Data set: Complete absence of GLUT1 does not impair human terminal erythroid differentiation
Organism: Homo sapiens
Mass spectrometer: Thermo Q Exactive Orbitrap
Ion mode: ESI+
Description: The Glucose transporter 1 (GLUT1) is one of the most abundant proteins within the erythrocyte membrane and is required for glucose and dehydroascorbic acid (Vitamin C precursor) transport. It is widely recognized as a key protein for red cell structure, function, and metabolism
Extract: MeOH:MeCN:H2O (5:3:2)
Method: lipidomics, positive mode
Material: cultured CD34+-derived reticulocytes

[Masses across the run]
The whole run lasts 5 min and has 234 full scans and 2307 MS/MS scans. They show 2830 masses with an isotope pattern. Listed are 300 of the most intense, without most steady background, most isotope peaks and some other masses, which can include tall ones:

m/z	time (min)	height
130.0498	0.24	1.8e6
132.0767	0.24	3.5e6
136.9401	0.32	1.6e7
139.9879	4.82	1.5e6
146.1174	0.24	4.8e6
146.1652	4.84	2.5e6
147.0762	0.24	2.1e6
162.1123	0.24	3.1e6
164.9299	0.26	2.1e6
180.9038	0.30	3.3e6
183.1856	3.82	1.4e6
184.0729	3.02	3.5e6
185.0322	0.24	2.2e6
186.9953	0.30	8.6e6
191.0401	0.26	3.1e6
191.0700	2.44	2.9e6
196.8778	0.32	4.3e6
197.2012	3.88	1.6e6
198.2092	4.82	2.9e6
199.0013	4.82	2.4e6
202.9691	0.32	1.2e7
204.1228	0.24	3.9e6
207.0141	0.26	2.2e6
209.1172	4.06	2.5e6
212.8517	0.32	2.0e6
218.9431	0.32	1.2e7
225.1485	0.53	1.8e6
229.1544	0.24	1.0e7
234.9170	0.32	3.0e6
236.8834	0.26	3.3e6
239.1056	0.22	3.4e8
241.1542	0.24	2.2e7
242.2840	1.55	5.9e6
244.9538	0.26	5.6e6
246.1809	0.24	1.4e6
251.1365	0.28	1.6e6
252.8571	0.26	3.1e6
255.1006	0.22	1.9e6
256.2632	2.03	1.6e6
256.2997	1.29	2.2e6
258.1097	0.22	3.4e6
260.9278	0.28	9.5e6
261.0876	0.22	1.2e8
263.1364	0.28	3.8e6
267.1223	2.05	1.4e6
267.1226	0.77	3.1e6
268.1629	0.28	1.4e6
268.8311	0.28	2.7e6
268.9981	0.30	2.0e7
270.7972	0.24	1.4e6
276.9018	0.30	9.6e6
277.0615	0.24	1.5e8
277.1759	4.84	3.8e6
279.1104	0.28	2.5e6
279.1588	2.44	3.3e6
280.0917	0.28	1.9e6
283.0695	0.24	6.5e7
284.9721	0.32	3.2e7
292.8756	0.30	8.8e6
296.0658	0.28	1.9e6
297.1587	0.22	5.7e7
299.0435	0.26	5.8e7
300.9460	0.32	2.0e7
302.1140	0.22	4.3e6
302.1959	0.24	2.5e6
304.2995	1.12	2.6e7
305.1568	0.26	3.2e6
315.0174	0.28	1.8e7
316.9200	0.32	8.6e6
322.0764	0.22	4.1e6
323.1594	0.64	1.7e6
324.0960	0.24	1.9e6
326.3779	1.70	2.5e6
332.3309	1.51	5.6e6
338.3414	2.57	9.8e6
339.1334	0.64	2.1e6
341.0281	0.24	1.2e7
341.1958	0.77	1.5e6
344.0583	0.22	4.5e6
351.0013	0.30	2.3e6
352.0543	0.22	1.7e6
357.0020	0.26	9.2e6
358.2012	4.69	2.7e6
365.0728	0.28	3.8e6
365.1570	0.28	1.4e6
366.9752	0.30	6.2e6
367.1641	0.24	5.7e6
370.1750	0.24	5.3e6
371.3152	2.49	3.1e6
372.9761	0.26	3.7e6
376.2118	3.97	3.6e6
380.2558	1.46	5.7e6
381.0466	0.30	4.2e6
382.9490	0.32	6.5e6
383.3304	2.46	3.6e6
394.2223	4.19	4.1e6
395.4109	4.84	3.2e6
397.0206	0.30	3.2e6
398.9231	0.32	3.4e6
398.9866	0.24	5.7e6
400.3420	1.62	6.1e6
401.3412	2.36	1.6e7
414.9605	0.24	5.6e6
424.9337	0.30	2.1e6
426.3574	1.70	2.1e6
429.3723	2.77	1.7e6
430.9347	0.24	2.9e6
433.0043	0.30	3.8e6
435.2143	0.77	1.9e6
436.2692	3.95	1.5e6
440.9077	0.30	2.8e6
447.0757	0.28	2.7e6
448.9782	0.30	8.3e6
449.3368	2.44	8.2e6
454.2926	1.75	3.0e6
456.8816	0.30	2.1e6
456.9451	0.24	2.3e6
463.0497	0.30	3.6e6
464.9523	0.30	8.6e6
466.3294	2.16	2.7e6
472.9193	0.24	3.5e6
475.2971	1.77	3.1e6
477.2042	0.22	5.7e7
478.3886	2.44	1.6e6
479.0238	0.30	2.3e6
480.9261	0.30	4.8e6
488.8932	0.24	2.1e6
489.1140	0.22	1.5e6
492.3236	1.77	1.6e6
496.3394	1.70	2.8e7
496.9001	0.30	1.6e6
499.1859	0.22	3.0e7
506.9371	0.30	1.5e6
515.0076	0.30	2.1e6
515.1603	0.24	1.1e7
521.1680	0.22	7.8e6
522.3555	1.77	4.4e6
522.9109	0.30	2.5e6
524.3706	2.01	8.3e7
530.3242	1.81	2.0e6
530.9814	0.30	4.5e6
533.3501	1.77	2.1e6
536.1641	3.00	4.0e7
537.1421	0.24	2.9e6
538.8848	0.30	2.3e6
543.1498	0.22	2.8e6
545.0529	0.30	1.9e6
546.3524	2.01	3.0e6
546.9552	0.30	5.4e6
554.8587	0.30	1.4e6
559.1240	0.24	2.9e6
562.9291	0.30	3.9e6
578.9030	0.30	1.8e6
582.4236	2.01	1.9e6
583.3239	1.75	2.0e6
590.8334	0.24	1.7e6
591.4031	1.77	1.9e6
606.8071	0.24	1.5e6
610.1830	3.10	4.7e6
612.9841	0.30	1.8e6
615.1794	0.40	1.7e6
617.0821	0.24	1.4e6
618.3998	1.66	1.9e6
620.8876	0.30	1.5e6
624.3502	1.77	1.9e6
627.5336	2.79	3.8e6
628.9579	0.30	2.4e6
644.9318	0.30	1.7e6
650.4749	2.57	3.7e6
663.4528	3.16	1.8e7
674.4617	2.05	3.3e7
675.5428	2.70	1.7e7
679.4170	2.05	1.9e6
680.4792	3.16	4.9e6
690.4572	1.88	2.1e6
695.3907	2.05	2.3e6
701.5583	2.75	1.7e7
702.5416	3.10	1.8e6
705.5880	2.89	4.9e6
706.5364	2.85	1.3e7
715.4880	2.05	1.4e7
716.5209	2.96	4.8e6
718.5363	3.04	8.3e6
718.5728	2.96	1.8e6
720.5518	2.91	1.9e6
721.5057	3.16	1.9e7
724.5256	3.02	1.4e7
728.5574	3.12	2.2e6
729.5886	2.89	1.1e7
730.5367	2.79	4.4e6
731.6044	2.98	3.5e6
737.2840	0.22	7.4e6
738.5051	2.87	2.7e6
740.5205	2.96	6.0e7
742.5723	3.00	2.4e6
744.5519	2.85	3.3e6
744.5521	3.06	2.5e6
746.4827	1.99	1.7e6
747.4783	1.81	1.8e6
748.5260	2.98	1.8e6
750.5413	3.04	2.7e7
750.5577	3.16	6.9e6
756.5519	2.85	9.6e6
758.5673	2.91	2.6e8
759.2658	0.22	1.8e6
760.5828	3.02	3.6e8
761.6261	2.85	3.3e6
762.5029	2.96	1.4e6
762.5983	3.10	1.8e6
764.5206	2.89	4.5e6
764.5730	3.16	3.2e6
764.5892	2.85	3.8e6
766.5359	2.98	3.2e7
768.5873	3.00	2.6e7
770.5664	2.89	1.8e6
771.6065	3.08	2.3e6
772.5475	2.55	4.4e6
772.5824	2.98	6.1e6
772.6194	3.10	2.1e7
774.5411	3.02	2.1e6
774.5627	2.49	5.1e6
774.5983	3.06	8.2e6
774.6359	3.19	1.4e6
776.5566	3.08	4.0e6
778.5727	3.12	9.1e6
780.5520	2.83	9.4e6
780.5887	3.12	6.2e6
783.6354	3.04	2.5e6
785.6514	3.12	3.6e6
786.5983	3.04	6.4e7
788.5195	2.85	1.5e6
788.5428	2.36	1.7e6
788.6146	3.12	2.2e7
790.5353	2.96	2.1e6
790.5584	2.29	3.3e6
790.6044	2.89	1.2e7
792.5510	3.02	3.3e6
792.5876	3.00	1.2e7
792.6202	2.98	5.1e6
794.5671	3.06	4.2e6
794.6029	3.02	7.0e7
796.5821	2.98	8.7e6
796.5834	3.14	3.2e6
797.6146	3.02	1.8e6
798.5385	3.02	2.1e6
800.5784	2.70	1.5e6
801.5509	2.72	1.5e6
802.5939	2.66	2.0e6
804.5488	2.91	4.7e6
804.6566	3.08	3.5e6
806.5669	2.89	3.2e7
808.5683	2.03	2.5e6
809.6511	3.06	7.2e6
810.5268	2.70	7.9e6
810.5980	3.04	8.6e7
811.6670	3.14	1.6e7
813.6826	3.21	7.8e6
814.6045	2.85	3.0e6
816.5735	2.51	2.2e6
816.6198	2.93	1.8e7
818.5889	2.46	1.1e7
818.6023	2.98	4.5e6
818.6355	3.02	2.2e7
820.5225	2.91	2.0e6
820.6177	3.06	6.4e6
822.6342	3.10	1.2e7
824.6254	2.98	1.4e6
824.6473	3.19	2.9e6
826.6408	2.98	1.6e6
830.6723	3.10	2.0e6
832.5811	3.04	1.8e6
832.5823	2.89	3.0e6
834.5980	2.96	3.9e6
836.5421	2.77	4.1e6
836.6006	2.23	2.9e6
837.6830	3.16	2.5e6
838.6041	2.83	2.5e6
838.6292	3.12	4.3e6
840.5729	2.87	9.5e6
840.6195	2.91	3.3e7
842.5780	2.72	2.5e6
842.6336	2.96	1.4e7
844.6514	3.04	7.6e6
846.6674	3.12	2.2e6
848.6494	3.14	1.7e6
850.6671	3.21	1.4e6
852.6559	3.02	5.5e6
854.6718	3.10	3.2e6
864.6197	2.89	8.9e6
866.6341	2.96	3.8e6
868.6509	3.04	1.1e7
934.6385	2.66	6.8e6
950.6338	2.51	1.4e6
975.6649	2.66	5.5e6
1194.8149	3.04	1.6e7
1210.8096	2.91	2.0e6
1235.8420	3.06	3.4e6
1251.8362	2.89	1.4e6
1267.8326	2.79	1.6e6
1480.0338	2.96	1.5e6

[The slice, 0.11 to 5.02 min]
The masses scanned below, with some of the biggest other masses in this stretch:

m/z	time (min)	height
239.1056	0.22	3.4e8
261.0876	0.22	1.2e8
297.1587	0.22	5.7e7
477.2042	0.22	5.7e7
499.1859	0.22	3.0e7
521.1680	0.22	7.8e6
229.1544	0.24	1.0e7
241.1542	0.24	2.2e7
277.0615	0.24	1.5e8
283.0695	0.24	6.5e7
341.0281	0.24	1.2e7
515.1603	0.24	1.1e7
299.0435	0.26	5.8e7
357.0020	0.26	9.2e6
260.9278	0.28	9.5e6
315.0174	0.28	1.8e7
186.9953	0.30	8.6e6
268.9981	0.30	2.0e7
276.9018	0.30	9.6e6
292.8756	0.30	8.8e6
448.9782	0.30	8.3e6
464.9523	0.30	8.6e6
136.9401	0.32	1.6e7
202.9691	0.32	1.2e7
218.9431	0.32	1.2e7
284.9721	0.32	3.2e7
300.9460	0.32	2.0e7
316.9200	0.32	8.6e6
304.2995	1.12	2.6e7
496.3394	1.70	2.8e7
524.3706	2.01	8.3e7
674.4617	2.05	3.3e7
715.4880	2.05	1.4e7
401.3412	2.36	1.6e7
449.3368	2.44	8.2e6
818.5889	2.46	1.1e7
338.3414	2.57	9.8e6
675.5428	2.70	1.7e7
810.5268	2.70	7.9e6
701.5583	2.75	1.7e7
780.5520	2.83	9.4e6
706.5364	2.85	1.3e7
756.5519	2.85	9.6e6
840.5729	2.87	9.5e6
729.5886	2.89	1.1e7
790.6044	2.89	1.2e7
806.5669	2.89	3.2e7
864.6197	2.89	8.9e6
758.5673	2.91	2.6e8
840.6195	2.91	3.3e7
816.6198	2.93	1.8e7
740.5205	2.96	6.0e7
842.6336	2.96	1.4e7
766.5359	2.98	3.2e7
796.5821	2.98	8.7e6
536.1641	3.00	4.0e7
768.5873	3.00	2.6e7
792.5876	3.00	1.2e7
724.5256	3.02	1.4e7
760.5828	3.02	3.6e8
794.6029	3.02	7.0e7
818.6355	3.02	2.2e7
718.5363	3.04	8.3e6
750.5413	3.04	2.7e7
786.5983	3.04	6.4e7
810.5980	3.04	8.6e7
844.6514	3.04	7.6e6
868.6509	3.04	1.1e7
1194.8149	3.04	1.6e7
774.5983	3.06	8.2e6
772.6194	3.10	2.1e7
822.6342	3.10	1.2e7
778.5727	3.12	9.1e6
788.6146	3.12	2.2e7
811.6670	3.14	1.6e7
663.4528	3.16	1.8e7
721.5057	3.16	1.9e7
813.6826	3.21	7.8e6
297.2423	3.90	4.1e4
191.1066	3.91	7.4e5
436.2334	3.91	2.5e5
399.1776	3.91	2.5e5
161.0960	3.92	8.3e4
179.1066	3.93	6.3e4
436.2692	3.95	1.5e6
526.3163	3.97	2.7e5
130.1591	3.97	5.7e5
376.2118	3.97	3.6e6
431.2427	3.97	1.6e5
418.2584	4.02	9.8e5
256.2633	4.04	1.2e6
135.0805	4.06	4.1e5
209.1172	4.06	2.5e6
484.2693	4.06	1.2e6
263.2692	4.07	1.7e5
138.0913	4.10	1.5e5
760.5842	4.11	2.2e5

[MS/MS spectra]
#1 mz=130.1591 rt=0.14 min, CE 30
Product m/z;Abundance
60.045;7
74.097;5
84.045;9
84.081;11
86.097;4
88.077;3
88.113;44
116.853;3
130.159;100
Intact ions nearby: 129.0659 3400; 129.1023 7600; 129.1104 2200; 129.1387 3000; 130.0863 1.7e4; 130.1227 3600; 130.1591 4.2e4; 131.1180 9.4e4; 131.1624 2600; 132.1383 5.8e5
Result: Composition C8H20N+; not identified further. Confidence 0.98. Class: Organonitrogen compounds. A better scan would help confirm this.
Peak formulas, by exact mass: 74.097 C4H12N+; 86.097 C5H12N+; 88.113 C5H14N+; 130.159 C8H20N+ (precursor)

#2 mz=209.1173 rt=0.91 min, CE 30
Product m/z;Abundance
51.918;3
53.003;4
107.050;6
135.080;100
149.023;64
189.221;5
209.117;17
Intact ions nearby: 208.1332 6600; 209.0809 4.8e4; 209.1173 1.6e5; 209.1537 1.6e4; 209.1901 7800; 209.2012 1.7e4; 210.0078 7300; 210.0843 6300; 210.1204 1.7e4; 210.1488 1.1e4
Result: Composition C12H17O3+; not identified further. May be an in-source fragment. Confidence 0.99.
Peak formulas, by exact mass: 107.050 C7H7O+; 135.080 C9H11O+; 209.117 C12H17O3+ (precursor)

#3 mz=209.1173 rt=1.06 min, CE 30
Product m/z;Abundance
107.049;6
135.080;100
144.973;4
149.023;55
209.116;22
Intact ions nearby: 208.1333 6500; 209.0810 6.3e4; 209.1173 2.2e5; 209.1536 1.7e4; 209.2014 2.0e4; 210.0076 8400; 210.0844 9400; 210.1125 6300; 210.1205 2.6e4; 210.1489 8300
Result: Composition C12H17O3+; not identified further. May be an in-source fragment. Confidence 0.99.
Peak formulas, by exact mass: 107.049 C7H7O+; 135.080 C9H11O+; 209.116 C12H17O3+ (precursor)

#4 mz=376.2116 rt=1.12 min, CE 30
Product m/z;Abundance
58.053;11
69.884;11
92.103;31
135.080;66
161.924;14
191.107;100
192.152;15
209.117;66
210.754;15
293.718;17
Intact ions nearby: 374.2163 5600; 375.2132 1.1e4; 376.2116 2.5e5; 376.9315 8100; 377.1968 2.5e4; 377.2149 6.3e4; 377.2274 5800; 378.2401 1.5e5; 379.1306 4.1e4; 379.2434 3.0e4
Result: Composition C21H30NO5+; not identified further. This ion alone may not settle the call. Confidence 0.94.
Peak formulas, by exact mass: 135.080 C9H11O+; 191.107 C12H15O2+; 192.152 C13H20O+•; 209.117 C12H17O3+

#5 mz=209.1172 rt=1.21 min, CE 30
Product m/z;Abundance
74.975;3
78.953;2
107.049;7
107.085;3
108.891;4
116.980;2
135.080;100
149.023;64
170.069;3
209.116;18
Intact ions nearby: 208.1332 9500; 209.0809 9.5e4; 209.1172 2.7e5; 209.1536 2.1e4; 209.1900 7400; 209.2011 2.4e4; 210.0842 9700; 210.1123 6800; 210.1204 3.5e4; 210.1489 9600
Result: Appears at about the same time as scan 4, whose fragments include this mass, so it may be a piece formed before the scan. Without that clue: Composition C12H17O3+; not identified further. May be an in-source fragment. Confidence 0.99.
Peak formulas, by exact mass: 107.049 C7H7O+; 135.080 C9H11O+; 209.116 C12H17O3+ (precursor)

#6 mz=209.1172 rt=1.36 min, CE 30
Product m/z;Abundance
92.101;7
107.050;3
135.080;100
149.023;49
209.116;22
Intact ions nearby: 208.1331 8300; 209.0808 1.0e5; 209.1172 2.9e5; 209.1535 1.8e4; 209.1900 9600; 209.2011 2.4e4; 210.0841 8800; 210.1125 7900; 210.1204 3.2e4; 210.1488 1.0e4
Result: This mass peaks at the same time as that of scan 4, whose fragments include this mass, so it may be a piece formed before the scan. Going by this scan only: Composition C12H17O3+; not identified further. May be an in-source fragment. Confidence 0.99.
Peak formulas, by exact mass: 135.080 C9H11O+; 209.116 C12H17O3+ (precursor)

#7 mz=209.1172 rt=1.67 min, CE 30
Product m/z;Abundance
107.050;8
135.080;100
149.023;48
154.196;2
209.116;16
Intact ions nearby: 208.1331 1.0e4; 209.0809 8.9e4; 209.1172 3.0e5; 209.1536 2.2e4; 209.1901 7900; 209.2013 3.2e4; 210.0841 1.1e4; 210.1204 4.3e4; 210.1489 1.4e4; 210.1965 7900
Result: This mass peaks at the same time as that of scan 4, which has this ion among its fragments, so it may be a piece formed before the scan. From this scan alone: Composition C12H17O3+; not identified further. May be an in-source fragment. Confidence 0.99.
Peak formulas, by exact mass: 107.050 C7H7O+; 135.080 C9H11O+; 209.116 C12H17O3+ (precursor)

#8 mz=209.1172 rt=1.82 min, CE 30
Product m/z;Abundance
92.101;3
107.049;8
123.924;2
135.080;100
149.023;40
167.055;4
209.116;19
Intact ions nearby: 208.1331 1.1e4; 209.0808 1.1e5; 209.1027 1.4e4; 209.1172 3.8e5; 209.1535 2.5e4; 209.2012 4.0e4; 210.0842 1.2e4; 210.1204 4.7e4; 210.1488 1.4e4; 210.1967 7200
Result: This mass peaks at the same time as that of scan 4, which has this ion among its fragments, so it may be a piece formed before the scan. Going by this scan only: Composition C12H17O3+; not identified further. May be an in-source fragment. Confidence 0.99.
Peak formulas, by exact mass: 107.049 C7H7O+; 135.080 C9H11O+; 209.116 C12H17O3+ (precursor)

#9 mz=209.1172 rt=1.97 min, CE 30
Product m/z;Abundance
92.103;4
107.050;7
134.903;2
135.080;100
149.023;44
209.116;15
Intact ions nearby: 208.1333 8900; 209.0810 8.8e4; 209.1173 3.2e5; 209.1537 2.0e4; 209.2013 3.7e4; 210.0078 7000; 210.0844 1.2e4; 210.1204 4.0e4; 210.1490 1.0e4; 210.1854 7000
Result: This mass peaks at the same time as that of scan 4, whose fragments include this mass, so it may be a piece broken off in the ion source. Without that clue: Composition C12H17O3+; not identified further. May be an in-source fragment. Confidence 0.99.
Peak formulas, by exact mass: 107.050 C7H7O+; 135.080 C9H11O+; 209.116 C12H17O3+ (precursor)

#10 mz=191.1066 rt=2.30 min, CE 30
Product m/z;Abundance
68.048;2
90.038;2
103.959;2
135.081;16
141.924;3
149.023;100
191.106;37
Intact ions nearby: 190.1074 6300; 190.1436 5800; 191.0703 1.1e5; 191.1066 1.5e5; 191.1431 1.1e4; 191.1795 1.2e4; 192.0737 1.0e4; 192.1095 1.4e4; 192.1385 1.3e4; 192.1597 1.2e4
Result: This mass peaks at the same time as that of scan 4, whose fragments include this mass, so it may be a piece formed before the scan. Going by this scan only: Composition C12H15O2+; not identified further. This ion alone may not settle the call. Some main peaks are unassigned, so the spectrum may be mixed. The spectrum may be mixed.

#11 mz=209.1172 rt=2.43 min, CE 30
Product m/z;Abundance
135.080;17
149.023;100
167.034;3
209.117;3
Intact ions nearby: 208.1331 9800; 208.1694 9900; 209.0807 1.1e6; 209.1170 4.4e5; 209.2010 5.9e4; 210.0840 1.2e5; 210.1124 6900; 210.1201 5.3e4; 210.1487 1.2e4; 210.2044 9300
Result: This mass peaks at the same time as that of scan 4, whose fragments include this mass, so it may be a piece formed before the scan. Going by this scan only: Tentative composition C12H17O3+. May be an in-source fragment. Some main peaks are unassigned, so the spectrum may be mixed. The spectrum may be mixed.

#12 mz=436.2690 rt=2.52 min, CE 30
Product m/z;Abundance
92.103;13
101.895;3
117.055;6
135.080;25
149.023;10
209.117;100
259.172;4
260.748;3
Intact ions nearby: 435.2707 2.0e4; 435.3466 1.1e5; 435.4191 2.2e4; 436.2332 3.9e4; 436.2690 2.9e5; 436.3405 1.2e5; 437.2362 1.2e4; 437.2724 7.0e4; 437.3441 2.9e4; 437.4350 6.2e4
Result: Likely CC(C)OCC(O)COc1ccc(C(C)(C)c2ccc(OCC(O)CO)cc2)cc1 (C24H34O6, [M+NH4]+). Confidence 0.77. Class: Benzene and substituted derivatives.
Candidates for C24H34O6 [M+NH4]+, with the chance of each: CC(C)OCC(O)COc1ccc(C(C)(C)c2ccc(OCC(O)CO)cc2)cc1 77%; something else 23%
Peak formulas, by exact mass: 117.055 C5H9O3+; 135.080 C9H11O+; 149.023 C8H5O3+; 209.117 C12H17O3+

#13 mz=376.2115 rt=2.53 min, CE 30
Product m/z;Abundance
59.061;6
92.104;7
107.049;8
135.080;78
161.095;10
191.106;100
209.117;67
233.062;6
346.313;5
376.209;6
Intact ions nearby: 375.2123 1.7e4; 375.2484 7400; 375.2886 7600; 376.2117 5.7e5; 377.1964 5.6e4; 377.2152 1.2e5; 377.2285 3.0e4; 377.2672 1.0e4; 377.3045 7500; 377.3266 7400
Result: Likely Bisphenol A (2,3-dihydroxypropyl) glycidyl ether, CC(C)(c1ccc(OCC(O)CO)cc1)c1ccc(OCC2CO2)cc1 (C21H26O5, [M+NH4]+). Confidence 0.88. Class: Benzene and substituted derivatives.
Candidates for C21H26O5 [M+NH4]+, with the chance of each: Bisphenol A (2,3-dihydroxypropyl) glycidyl ether, CC(C)(c1ccc(OCC(O)CO)cc1)c1ccc(OCC2CO2)cc1 88%; something else 12%
Peak formulas, by exact mass: 107.049 C7H7O+; 135.080 C9H11O+; 191.106 C12H15O2+ from *C(C)(C)c1ccc(OCC2CO2)cc1; 209.117 C12H17O3+ from *C(C)(C)c1ccc(OCC(O)CO)cc1; 376.209 C21H30NO5+ (precursor)

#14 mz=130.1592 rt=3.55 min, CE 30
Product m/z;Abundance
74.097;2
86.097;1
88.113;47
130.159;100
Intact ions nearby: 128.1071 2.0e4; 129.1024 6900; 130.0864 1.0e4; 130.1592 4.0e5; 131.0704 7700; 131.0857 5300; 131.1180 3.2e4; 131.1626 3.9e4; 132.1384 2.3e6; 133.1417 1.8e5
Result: Composition C8H20N+; not identified further. Confidence 1.00. Class: Organonitrogen compounds.
Peak formulas, by exact mass: 74.097 C4H12N+; 88.113 C5H14N+; 130.159 C8H20N+ (precursor)

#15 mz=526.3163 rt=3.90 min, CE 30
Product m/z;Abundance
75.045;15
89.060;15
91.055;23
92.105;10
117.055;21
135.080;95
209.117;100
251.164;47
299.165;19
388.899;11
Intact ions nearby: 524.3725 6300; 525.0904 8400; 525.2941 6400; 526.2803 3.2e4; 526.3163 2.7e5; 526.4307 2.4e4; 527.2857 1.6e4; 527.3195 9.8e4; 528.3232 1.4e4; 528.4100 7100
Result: Likely formula C31H40O6 ([M+NH4]+, ion C31H44NO6+). Confidence 0.91. Class: Benzene and substituted derivatives.
Candidates for C31H40O6 [M+NH4]+, with the chance of each: CC(C)OCC(O)COc1ccc(C(C)(C)c2ccc(OCC(O)COCc3ccccc3)cc2)cc1 (in silico) 21%; something else 79%
Peak formulas, by exact mass: 75.045 C3H7O2+; 91.055 C7H7+; 117.055 C5H9O3+; 135.080 C9H11O+; 209.117 C12H17O3+; 299.165 C19H23O3+

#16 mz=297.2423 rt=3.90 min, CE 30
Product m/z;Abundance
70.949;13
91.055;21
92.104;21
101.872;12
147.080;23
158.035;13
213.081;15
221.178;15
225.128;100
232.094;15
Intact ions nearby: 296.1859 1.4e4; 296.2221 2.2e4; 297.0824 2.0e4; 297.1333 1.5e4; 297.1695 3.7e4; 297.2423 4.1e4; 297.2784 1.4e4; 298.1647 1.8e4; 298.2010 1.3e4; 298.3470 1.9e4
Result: Tentative composition C18H33O3+. Some main peaks are unassigned, so the spectrum may be mixed. The spectrum may be mixed.

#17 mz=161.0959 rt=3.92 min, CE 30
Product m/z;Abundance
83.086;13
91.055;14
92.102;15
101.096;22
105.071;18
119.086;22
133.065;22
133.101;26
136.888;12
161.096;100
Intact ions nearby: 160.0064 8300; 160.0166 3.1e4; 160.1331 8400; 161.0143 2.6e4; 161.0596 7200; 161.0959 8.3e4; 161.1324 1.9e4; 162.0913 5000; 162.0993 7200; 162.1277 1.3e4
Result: Composition C11H13O+; not identified further. Confidence 1.00.
Peak formulas, by exact mass: 91.055 C7H7+; 105.071 C8H9+; 119.086 C9H11+; 133.065 C9H9O+; 133.101 C10H13+; 161.096 C11H13O+ (precursor)

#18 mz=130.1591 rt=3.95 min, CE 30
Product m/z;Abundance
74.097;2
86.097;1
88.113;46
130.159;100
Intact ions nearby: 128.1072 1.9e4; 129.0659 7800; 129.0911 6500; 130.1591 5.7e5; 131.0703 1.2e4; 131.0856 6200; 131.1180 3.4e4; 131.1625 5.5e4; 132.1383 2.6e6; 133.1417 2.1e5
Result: Composition C8H20N+; not identified further. Confidence 1.00. Class: Organonitrogen compounds.
Peak formulas, by exact mass: 74.097 C4H12N+; 88.113 C5H14N+; 130.159 C8H20N+ (precursor)

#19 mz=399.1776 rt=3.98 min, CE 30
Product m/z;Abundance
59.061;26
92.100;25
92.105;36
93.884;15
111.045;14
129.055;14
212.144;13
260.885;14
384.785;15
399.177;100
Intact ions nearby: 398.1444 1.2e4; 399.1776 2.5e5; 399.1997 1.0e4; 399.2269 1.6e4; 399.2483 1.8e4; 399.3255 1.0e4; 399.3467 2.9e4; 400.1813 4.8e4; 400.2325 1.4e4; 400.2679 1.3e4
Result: Composition C21H28NaO6+; not identified further. This ion alone may not settle the call. Some main peaks are unassigned, so the spectrum may be mixed.

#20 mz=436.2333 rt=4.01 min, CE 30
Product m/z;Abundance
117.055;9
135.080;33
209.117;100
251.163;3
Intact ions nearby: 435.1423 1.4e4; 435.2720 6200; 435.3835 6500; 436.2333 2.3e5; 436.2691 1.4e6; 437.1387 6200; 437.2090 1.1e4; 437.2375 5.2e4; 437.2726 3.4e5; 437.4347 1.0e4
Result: Likely formula C23H30O7 ([M+NH4]+, ion C23H34NO7+). Confidence 0.96. Class: Benzene and substituted derivatives.
Candidates for C23H30O7 [M+NH4]+, with the chance of each: CC(=O)OCC(O)COc1ccc(C(C)(C)c2ccc(OCC(O)CO)cc2)cc1 (in silico) 20%; CC(=O)OC(CO)COc1ccc(C(C)(C)c2ccc(OCC(O)CO)cc2)cc1 (in silico) 4%; something else 76%
Peak formulas, by exact mass: 117.055 C5H9O3+; 135.080 C9H11O+; 209.117 C12H17O3+

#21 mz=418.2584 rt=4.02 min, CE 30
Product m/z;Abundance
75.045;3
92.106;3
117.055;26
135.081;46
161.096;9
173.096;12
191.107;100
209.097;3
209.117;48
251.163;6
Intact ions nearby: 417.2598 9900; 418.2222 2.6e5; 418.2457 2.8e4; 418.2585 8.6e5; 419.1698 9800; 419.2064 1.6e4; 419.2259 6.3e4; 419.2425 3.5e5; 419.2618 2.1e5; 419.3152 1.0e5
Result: Likely formula C24H32O5 ([M+NH4]+, ion C24H36NO5+). Confidence 0.99. Class: Benzene and substituted derivatives.
Candidates for C24H32O5 [M+NH4]+, with the chance of each: CCCOCC(O)COc1ccc(C(C)(C)c2ccc(OCC3CO3)cc2)cc1 27%; CC(C)OCC(O)COc1ccc(C(C)(C)c2ccc(OCC3CO3)cc2)cc1 (in silico) 16%; something else 57%
Peak formulas, by exact mass: 117.055 C5H9O3+; 135.081 C9H11O+; 161.096 C11H13O+; 173.096 C12H13O+; 191.107 C12H15O2+; 209.117 C12H17O3+

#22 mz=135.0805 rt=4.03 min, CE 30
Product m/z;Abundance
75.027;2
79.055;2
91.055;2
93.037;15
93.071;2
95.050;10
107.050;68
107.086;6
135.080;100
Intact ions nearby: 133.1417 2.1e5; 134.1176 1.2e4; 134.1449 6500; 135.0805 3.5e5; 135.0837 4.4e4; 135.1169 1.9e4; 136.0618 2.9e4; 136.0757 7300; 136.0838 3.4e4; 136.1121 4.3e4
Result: This mass peaks at the same time as that of scan 13, whose fragments include this mass, so it may be a piece formed before the scan. Without that clue: Composition C9H11O+; not identified further. Confidence 1.00. Class: Phenol ethers.
Peak formulas, by exact mass: 95.050 C6H7O+; 107.050 C7H7O+; 107.086 C8H11+; 135.080 C9H11O+ (precursor)

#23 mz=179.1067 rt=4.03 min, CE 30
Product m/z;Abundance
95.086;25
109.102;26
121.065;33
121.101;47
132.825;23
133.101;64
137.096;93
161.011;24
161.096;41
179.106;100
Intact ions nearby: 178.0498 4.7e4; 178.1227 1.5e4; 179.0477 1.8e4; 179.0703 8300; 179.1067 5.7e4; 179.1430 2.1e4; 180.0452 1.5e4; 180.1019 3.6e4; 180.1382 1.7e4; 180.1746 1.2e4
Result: Likely formula C11H14O2 ([M+H]+, ion C11H15O2+). Confidence 0.94.
Candidates for C11H14O2 [M+H]+, with the chance of each: 3-methyldeca-3,5,7-triene-2,9-dione, CC(=O)C=CC=CC=C(C)C(C)=O 6%; 4-(4-Methoxyphenyl)-2-butanone, COc1ccc(CCC(C)=O)cc1 4%; something else 90%
Peak formulas, by exact mass: 95.086 C7H11+; 109.102 C8H13+; 121.065 C8H9O+; 121.101 C9H13+; 133.101 C10H13+; 137.096 C9H13O+; 161.096 C11H13O+; 179.106 C11H15O2+ (precursor)

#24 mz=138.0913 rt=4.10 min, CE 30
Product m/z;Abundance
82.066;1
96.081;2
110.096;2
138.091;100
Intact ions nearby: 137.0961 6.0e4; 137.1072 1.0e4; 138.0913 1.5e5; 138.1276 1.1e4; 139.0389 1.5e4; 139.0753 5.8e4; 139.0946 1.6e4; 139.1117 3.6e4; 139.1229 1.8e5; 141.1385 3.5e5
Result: Composition C8H12NO+; not identified further. Confidence 0.99.
Candidates, with the chance of each: 7-ethenyl-4-azaspiro[2.4]heptan-5-one, C=CC1CC(=O)NC12CC2 as [M+H]+ 28%; 5-ethenylidene-1,4-dimethylpyrrolidin-2-one, C=C=C1C(C)CC(=O)N1C as [M+H]+ 4%; 8-hydroxy-7-methyl-2,5,6,7-tetrahydro-1H-pyrrolizin-3-one, CC1CCN2C(=O)CCC12O as [M+H-H2O]+ 4%; something else 64%
Peak formulas, by exact mass: 82.066 C5H8N+; 96.081 C6H10N+; 110.096 C7H12N+; 138.091 C8H12NO+ (precursor)

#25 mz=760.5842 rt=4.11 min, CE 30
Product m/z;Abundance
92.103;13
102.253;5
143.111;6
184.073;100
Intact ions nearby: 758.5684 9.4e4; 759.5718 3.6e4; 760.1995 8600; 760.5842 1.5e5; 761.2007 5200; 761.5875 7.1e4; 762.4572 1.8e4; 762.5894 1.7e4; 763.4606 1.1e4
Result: Likely formula C42H82NO8P ([M+H]+, ion C42H83NO8P+). Confidence 0.89. Class: Glycerophospholipids.
Peak formulas, by exact mass: 184.073 C5H15NO4P+

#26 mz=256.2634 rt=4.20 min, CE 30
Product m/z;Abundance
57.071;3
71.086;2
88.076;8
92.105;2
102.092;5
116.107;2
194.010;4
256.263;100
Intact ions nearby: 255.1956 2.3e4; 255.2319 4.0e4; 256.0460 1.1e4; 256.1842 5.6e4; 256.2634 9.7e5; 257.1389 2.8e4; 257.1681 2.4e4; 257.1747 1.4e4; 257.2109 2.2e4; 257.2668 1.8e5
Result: Likely formula C16H33NO ([M+H]+, ion C16H34NO+). Confidence 0.98. Class: Fatty Acyls.
Peak formulas, by exact mass: 57.071 C4H9+; 71.086 C5H11+; 88.076 C4H10NO+; 102.092 C5H12NO+; 116.107 C6H14NO+; 256.263 C16H34NO+ (precursor)

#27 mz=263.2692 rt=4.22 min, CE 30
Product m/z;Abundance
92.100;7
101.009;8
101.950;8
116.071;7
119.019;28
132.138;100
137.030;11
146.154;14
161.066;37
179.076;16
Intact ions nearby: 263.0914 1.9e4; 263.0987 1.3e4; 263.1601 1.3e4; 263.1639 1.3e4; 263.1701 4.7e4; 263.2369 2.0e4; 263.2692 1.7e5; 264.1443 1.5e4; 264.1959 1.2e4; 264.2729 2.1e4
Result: Tentative composition C14H35N2O2+. Confidence 0.64.
Peak formulas, by exact mass: 132.138 C7H18NO+; 146.154 C8H20NO+

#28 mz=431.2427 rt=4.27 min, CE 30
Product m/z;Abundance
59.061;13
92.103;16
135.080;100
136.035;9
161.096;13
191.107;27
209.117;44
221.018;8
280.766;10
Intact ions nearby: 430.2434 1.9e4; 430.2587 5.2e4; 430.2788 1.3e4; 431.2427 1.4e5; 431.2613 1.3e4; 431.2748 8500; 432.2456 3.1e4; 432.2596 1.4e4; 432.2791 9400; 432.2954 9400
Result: Likely formula C25H34O6 ([M+H]+, ion C25H35O6+). Confidence 0.76. Class: Benzene and substituted derivatives.
Peak formulas, by exact mass: 135.080 C9H11O+; 161.096 C11H13O+; 191.107 C12H15O2+; 209.117 C12H17O3+

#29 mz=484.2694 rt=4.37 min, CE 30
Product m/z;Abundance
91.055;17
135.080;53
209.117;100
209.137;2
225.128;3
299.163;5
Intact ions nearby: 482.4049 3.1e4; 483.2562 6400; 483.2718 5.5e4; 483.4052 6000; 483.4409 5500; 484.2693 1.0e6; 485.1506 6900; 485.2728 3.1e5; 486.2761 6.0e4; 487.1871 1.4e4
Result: Likely formula C28H34O6 ([M+NH4]+, ion C28H38NO6+). Confidence 0.99. Class: Benzene and substituted derivatives.
Candidates for C28H34O6 [M+NH4]+, with the chance of each: CC(C)(c1ccc(OCC(O)CO)cc1)c1ccc(OCC(O)COCc2ccccc2)cc1 (in silico) 22%; something else 78%
Peak formulas, by exact mass: 91.055 C7H7+; 135.080 C9H11O+; 209.117 C12H17O3+

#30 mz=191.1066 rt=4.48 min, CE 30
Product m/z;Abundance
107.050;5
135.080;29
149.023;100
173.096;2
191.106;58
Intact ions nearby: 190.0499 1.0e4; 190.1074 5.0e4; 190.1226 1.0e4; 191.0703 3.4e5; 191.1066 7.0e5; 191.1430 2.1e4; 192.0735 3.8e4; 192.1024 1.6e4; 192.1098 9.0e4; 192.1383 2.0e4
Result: This mass peaks at the same time as that of scan 13, whose fragments include this mass, so it may be a piece formed before the scan. Without that clue: Composition C12H15O2+; not identified further. This ion alone may not settle the call. Some main peaks are unassigned, so the spectrum may be mixed.

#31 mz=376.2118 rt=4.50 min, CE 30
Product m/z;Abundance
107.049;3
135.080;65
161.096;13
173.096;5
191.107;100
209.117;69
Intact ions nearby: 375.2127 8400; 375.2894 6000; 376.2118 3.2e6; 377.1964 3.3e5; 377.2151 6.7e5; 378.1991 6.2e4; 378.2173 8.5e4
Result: Likely Bisphenol A (2,3-dihydroxypropyl) glycidyl ether, CC(C)(c1ccc(OCC(O)CO)cc1)c1ccc(OCC2CO2)cc1 (C21H26O5, [M+NH4]+). Confidence 0.88. Class: Benzene and substituted derivatives.
Candidates for C21H26O5 [M+NH4]+, with the chance of each: Bisphenol A (2,3-dihydroxypropyl) glycidyl ether, CC(C)(c1ccc(OCC(O)CO)cc1)c1ccc(OCC2CO2)cc1 88%; something else 12%
Peak formulas, by exact mass: 135.080 C9H11O+; 161.096 C11H13O+; 191.107 C12H15O2+ from *C(C)(C)c1ccc(OCC2CO2)cc1; 209.117 C12H17O3+ from *C(C)(C)c1ccc(OCC(O)CO)cc1

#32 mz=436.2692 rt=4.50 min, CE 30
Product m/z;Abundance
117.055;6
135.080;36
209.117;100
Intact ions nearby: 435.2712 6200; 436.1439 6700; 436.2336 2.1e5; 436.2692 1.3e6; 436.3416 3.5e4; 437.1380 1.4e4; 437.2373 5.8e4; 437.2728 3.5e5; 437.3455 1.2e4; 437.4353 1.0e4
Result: Likely CC(C)OCC(O)COc1ccc(C(C)(C)c2ccc(OCC(O)CO)cc2)cc1 (C24H34O6, [M+NH4]+). Confidence 0.78. Class: Benzene and substituted derivatives.
Candidates for C24H34O6 [M+NH4]+, with the chance of each: CC(C)OCC(O)COc1ccc(C(C)(C)c2ccc(OCC(O)CO)cc2)cc1 78%; something else 22%
Peak formulas, by exact mass: 117.055 C5H9O3+; 135.080 C9H11O+; 209.117 C12H17O3+

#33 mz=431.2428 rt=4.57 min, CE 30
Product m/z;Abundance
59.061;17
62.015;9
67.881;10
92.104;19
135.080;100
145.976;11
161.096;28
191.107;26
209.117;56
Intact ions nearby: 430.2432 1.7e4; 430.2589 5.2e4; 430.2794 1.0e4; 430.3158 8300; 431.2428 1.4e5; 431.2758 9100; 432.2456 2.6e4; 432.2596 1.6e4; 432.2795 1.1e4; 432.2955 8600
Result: Likely formula C25H34O6 ([M+H]+, ion C25H35O6+). Confidence 0.76. Class: Benzene and substituted derivatives.
Peak formulas, by exact mass: 135.080 C9H11O+; 161.096 C11H13O+; 191.107 C12H15O2+; 209.117 C12H17O3+

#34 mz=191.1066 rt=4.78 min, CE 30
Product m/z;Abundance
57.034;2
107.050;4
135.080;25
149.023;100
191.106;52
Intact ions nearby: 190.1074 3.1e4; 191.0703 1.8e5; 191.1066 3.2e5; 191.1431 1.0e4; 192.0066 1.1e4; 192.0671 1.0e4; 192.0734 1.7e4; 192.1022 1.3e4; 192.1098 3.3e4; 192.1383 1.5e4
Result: This mass peaks at the same time as that of scan 13, which has this ion among its fragments, so it may be a piece formed before the scan. Without that clue: Composition C12H15O2+; not identified further. This ion alone may not settle the call. Some main peaks are unassigned, so the spectrum may be mixed.

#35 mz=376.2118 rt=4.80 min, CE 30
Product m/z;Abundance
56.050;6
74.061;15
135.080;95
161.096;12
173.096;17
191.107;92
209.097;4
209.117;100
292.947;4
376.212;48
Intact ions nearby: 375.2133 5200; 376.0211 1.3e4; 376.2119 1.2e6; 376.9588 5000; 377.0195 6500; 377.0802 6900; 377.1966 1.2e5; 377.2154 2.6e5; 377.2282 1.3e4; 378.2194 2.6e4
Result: Likely Bisphenol A (2,3-dihydroxypropyl) glycidyl ether, CC(C)(c1ccc(OCC(O)CO)cc1)c1ccc(OCC2CO2)cc1 (C21H26O5, [M+NH4]+). Confidence 0.88. Class: Benzene and substituted derivatives.
Candidates for C21H26O5 [M+NH4]+, with the chance of each: Bisphenol A (2,3-dihydroxypropyl) glycidyl ether, CC(C)(c1ccc(OCC(O)CO)cc1)c1ccc(OCC2CO2)cc1 88%; something else 12%
Peak formulas, by exact mass: 135.080 C9H11O+; 161.096 C11H13O+; 173.096 C12H13O+; 191.107 C12H15O2+ from *C(C)(C)c1ccc(OCC2CO2)cc1; 209.117 C12H17O3+ from *C(C)(C)c1ccc(OCC(O)CO)cc1; 376.212 C21H30NO5+ (precursor)

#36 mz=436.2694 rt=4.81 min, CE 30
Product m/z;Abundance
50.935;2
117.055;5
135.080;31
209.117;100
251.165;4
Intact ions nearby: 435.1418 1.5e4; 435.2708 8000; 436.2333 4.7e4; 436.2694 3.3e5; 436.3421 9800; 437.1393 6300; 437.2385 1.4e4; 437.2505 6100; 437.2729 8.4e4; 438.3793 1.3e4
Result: Likely CC(C)OCC(O)COc1ccc(C(C)(C)c2ccc(OCC(O)CO)cc2)cc1 (C24H34O6, [M+NH4]+). Confidence 0.78. Class: Benzene and substituted derivatives.
Candidates for C24H34O6 [M+NH4]+, with the chance of each: CC(C)OCC(O)COc1ccc(C(C)(C)c2ccc(OCC(O)CO)cc2)cc1 78%; something else 22%
Peak formulas, by exact mass: 117.055 C5H9O3+; 135.080 C9H11O+; 209.117 C12H17O3+

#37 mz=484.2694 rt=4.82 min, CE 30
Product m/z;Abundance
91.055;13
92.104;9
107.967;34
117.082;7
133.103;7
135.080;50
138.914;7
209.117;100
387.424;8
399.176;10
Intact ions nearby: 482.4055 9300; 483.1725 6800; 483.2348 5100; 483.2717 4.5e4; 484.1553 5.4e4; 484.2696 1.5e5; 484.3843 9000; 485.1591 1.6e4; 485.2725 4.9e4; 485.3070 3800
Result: Tentative composition C28H38NO6+. This ion alone may not settle the call.

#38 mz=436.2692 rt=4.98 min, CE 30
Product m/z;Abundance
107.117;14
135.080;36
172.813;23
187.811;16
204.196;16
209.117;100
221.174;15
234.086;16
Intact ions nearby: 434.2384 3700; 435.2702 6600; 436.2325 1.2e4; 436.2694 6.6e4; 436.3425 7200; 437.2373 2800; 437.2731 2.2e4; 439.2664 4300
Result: Tentative composition C24H38NO6+. Confidence 0.70.
Candidates for C24H34O6 [M+NH4]+, with the chance of each: 10-Acetylirciformonin B, CC(=O)OC(C=C(C)CCC(O)C1(C)CCC(=O)O1)CC(C)=CCCc1ccoc1 12%; something else 88%
Peak formulas, by exact mass: 135.080 C9H11O+; 204.196 C11H26NO2+; 209.117 C12H17O3+

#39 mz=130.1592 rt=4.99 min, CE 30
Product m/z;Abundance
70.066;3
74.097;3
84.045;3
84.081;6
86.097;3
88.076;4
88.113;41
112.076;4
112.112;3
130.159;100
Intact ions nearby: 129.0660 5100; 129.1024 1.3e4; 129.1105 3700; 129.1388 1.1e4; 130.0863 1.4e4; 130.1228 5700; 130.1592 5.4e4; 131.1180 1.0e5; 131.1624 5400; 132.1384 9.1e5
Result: Tentative composition C8H20N+. The call may need more than this one scan. Confidence 0.81.
Peak formulas, by exact mass: 74.097 C4H12N+; 86.097 C5H12N+; 88.113 C5H14N+; 130.159 C8H20N+ (precursor)

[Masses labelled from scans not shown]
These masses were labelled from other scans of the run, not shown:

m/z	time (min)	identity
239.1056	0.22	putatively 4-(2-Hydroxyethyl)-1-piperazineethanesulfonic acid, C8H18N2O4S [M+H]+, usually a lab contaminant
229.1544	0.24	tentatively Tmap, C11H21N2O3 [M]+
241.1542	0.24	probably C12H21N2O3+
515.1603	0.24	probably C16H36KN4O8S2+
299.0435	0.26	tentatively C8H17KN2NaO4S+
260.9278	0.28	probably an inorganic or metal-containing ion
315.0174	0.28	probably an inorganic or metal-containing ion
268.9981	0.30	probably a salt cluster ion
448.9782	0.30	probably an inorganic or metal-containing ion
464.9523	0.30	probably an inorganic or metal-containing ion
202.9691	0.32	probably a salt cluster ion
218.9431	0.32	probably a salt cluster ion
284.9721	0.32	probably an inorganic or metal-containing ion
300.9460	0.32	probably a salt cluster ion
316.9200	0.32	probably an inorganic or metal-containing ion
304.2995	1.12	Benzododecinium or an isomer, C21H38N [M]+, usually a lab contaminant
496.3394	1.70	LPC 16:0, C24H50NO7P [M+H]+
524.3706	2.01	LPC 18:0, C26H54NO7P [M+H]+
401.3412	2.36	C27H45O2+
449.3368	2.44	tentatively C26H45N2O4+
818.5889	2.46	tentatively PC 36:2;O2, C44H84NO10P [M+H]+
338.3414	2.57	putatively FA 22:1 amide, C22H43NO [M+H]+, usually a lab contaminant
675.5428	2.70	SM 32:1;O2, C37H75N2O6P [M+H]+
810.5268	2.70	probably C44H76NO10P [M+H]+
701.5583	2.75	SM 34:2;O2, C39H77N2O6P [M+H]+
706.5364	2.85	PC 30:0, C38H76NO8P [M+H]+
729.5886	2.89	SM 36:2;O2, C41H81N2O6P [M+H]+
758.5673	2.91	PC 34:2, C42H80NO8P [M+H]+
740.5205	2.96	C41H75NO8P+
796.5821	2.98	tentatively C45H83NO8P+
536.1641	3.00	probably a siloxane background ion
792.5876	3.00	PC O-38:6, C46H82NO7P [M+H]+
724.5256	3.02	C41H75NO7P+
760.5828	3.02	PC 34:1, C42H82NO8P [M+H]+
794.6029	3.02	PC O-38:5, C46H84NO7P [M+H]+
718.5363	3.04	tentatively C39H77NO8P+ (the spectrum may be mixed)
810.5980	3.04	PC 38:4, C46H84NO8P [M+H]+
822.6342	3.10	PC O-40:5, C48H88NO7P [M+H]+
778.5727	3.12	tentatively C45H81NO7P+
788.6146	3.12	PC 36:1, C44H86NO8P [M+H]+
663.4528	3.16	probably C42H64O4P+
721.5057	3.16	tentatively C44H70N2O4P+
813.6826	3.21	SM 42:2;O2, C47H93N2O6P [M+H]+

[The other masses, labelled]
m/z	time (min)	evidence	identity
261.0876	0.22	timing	probably [M+Na]+ of the molecule that gives 239.1056 (C8H18N2O4S), usually a lab contaminant
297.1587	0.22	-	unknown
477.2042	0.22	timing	probably [2M+H]+ of the molecule that gives 239.1056 (C8H18N2O4S), usually a lab contaminant
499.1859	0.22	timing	probably [2M+Na]+ of the molecule that gives 239.1056 (C8H18N2O4S), usually a lab contaminant
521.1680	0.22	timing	probably [M+2Na-H]+ of the molecule that gives 515.1603 (C16H36N4O8S2)
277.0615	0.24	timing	probably [M+K]+ of the molecule that gives 239.1056 (C8H18N2O4S), usually a lab contaminant
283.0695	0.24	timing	probably [M+2Na-H]+ of the molecule that gives 239.1056 (C8H18N2O4S), usually a lab contaminant
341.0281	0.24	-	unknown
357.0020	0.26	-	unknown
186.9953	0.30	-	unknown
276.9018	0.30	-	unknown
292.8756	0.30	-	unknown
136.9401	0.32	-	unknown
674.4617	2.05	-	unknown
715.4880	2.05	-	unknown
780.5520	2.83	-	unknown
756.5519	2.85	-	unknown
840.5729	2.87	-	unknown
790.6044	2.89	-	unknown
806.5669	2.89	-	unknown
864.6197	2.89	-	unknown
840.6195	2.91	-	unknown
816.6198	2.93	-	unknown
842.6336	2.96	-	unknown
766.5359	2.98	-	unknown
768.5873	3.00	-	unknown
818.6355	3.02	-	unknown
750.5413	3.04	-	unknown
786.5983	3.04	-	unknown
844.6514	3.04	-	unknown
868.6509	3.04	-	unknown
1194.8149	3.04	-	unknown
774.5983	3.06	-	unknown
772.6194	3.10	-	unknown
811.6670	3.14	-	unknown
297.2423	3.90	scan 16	tentatively C18H33O3+ (the spectrum may be mixed)
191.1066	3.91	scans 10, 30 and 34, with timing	C12H15O2+, probably an in-source fragment of the molecule that gives 376.2118 (C21H26O5), usually a lab contaminant
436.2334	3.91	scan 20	probably C23H30O7 [M+NH4]+
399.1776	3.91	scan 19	probably C21H28NaO6+ (the spectrum may be mixed)
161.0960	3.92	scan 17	C11H13O+
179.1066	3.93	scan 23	probably C11H14O2 [M+H]+
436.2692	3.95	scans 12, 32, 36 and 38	likely CC(C)OCC(O)COc1ccc(C(C)(C)c2ccc(OCC(O)CO)cc2)cc1, C24H34O6 [M+NH4]+, usually a lab contaminant
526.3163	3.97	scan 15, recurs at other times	probably C31H40O6 [M+NH4]+ (perhaps background, or a peak's tail)
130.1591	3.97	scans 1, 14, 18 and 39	probably C8H20N+
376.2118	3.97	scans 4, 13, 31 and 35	likely Bisphenol A (2,3-dihydroxypropyl) glycidyl ether, C21H26O5 [M+NH4]+, usually a lab contaminant
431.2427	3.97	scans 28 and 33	probably C25H34O6 [M+H]+
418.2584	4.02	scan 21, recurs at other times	probably C24H32O5 [M+NH4]+ (perhaps background, or a peak's tail)
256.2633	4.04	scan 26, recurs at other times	probably C16H33NO [M+H]+ (perhaps background, or a peak's tail)
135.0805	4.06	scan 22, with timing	C9H11O+, probably an in-source fragment of the molecule that gives 376.2118 (C21H26O5), usually a lab contaminant
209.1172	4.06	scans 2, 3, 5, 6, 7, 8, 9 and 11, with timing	C12H17O3+, probably an in-source fragment of the molecule that gives 376.2118 (C21H26O5), usually a lab contaminant
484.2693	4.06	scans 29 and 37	probably C28H34O6 [M+NH4]+
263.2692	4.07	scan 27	tentatively C14H35N2O2+
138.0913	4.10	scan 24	C8H12NO+
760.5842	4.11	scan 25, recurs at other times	probably C42H82NO8P [M+H]+ (perhaps background, or a peak's tail)

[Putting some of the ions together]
- At 0.22 min, 6 masses probably come from one molecule, putatively 4-(2-Hydroxyethyl)-1-piperazineethanesulfonic acid (C8H18N2O4S), usually a lab contaminant: 239.1056 [M+H]+, 261.0876 [M+Na]+, 277.0615 [M+K]+, 283.0695 [M+2Na-H]+, 477.2042 [2M+H]+ and 499.1859 [2M+Na]+.
- At 0.24 min, 2 masses probably come from one molecule, C16H36N4O8S2: 515.1603 [M+K]+ and 521.1680 [M+2Na-H]+.
- At 3.97 min, 4 masses probably come from one molecule, likely Bisphenol A (2,3-dihydroxypropyl) glycidyl ether (C21H26O5), usually a lab contaminant: 376.2118 [M+NH4]+, 135.0805 fragment, 191.1066 fragment and 209.1172 fragment.